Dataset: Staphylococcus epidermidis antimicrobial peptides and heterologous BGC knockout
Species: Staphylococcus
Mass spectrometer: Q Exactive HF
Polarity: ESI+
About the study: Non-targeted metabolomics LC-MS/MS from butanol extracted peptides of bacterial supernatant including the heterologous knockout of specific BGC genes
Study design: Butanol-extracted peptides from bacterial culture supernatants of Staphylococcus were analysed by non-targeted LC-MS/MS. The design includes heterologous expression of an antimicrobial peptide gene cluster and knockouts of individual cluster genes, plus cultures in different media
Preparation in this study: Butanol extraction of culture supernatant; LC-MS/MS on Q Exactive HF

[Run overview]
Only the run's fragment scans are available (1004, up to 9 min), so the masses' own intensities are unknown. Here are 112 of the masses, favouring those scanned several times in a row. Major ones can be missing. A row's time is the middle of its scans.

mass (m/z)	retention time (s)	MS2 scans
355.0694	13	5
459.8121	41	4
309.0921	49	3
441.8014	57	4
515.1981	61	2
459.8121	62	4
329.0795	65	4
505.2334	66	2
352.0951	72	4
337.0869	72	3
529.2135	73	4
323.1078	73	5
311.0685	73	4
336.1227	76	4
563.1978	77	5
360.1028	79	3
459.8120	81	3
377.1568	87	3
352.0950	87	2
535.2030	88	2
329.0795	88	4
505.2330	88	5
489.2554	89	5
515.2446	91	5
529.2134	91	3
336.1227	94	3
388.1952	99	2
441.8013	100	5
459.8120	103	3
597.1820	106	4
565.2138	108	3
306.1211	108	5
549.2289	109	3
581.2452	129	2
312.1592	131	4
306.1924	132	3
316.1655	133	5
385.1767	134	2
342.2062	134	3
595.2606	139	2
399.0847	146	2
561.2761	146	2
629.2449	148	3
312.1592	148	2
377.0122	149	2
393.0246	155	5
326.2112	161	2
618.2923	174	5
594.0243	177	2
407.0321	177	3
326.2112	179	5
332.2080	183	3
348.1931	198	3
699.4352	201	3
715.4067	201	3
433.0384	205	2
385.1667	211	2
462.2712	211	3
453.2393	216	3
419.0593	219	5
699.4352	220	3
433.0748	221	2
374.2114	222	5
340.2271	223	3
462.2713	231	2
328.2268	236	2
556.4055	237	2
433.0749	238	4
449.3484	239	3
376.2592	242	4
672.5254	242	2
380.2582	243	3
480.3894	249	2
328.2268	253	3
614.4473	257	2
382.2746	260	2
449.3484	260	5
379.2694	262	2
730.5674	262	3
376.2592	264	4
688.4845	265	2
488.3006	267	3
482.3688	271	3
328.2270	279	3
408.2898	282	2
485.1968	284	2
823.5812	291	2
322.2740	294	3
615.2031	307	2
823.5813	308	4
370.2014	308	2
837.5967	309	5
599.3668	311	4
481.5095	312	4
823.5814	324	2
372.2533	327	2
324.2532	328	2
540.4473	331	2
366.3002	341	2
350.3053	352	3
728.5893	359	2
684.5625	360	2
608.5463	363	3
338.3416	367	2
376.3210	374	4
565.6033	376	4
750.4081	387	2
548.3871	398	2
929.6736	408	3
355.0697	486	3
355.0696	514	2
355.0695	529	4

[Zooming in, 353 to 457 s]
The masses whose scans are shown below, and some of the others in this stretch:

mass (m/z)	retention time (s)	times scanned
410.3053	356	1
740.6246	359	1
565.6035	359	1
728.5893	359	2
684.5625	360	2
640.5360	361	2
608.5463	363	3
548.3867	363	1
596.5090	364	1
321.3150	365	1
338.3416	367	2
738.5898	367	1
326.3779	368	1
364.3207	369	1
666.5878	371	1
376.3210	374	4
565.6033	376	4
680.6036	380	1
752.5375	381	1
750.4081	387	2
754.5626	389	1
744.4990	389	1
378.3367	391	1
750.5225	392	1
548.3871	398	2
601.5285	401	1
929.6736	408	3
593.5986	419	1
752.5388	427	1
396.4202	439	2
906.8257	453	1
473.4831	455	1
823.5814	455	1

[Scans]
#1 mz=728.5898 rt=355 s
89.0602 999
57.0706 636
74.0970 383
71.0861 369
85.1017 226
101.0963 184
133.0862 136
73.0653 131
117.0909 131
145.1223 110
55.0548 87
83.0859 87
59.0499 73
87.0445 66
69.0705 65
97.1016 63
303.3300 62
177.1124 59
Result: The ion is C38H82NO11+. (p = 0.94) Class: Organooxygen compounds.

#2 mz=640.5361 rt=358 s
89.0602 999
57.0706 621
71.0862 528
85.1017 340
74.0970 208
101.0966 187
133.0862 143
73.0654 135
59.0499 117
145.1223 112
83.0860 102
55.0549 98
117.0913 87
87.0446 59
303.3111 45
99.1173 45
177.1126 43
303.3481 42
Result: The ion is C34H74NO9+. (p = 0.98) Class: Organooxygen compounds.

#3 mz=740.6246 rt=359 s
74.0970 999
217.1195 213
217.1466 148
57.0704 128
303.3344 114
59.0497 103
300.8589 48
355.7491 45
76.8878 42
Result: Fragments with one fitting formula: 74.0970 C4H12N+, 59.0497 C3H7O+, 57.0704 C4H9+.

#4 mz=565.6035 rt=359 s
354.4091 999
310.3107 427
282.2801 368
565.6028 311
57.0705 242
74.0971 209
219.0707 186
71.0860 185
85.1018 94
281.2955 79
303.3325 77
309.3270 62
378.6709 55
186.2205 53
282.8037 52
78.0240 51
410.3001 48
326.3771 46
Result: Assigned ions: 310.3107 C20H40NO+, 282.2801 C18H36NO+. Ion C37H77N2O+, likely [M+H]+ of C37H76N2O; structure open. (p = 0.73)

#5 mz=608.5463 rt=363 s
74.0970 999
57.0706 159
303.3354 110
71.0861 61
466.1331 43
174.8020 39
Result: Fragments with one fitting formula: 74.0970 C4H12N+, 71.0861 C5H11+.

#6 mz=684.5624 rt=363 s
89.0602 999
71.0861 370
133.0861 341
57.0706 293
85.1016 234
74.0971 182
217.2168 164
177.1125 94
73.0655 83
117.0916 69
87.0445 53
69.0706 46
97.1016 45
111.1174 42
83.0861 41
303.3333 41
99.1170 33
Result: Peaks explained: 71.0861 C5H11+, 57.0706 C4H9+. Tentatively CCCCCCCCCCCCCCCCCCOCCOCCOCCOCCOCCOCCOCCOCCOCCO or a related isomer (C36H74O10, [M+NH4]+). (p = 0.53) Class: Organooxygen compounds.

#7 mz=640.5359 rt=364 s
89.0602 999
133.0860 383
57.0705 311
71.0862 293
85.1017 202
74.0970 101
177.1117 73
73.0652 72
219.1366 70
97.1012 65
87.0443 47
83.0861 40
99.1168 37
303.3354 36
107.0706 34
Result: Assigned ions: 85.1017 C6H13+, 71.0862 C5H11+, 57.0705 C4H9+. Tentatively CCCCCCCCCCCCCCCCCCOCCOCCOCCOCCOCCOCCOCCOCCO or a related isomer (C34H70O9, [M+NH4]+). (p = 0.62) Class: Organooxygen compounds.

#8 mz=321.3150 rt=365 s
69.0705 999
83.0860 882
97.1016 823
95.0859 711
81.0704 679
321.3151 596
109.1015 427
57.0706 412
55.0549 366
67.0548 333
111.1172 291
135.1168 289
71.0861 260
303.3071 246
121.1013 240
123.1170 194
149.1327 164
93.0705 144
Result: Fragments: 97.1016 C7H13+, 95.0859 C7H11+, 83.0860 C6H11+, 69.0705 C5H9+. The ion is C22H41O+. (p = 1.00) Class: Fatty Acyls.

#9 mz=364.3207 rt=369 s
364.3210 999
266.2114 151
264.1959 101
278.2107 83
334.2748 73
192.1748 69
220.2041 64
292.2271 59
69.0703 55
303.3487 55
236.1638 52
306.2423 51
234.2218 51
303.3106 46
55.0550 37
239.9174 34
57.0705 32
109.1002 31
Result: The ion is C23H42NO2+. (p = 0.97)

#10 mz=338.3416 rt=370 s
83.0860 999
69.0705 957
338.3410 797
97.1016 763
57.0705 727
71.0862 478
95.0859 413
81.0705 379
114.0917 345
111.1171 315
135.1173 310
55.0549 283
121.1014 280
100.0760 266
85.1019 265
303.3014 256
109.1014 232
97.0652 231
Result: C22H43NO, seen as [M+H]+: FA 22:1 amide. The chain is known only by its carbons and double bonds. Class: fatty acid amide.

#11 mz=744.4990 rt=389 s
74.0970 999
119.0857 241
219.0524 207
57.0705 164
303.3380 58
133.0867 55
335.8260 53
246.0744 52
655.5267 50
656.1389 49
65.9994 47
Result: Fragments with one fitting formula: 133.0867 C6H13O3+, 119.0857 C9H11+, 74.0970 C4H12N+.

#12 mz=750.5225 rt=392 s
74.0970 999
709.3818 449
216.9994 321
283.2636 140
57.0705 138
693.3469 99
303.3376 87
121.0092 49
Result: Fragments with one fitting formula: 74.0970 C4H12N+, 57.0705 C4H9+.

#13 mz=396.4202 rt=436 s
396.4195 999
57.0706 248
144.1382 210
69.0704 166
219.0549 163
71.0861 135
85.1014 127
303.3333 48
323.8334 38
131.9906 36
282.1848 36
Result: The ion is C26H54NO+. (p = 0.99)

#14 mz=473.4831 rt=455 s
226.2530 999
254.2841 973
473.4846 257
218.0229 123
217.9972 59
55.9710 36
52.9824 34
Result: Tentative formulas, best first: C32H61N2+ 0.83. Top candidate: [M+H]+ of C32H60N2. Under C32H61N2+: assigned product ions: 254.2841 C17H36N+, 226.2530 C15H32N+.

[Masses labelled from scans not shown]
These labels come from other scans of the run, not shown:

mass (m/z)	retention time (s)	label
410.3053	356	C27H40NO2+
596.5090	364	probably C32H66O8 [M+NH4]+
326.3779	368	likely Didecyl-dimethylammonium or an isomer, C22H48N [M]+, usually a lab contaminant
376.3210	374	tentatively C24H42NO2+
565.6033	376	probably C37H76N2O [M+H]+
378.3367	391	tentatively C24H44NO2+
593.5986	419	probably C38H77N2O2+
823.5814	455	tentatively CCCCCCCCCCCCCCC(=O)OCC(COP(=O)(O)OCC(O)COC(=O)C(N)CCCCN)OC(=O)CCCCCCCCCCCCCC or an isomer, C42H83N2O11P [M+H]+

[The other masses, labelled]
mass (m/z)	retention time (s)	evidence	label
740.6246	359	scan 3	not assigned
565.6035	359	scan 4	probably C37H76N2O [M+H]+
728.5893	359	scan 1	C38H82NO11+
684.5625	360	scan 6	tentatively CCCCCCCCCCCCCCCCCCOCCOCCOCCOCCOCCOCCOCCOCCOCCO or an isomer, C36H74O10 [M+NH4]+, usually a lab contaminant
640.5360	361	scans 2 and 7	tentatively CCCCCCCCCCCCCCCCCCOCCOCCOCCOCCOCCOCCOCCOCCO or an isomer, C34H70O9 [M+NH4]+, usually a lab contaminant
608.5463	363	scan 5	not assigned
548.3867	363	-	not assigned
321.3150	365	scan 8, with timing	probably [M+H-NH3]+ of the molecule that gives 338.3416 (putatively FA 22:1 amide), usually a lab contaminant
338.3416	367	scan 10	putatively FA 22:1 amide, C22H43NO [M+H]+, usually a lab contaminant
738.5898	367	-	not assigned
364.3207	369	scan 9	C23H42NO2+
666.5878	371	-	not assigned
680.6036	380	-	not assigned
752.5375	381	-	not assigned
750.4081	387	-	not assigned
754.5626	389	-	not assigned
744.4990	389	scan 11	not assigned
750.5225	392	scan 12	not assigned
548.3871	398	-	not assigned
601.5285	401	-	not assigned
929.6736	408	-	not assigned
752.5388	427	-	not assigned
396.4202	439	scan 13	C26H54NO+
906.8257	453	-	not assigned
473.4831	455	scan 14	not assigned

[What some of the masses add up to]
- At 367 s, 2 masses probably come from one molecule, putatively FA 22:1 amide (C22H43NO), usually a lab contaminant: 338.3416 [M+H]+ and 321.3150 [M+H-NH3]+.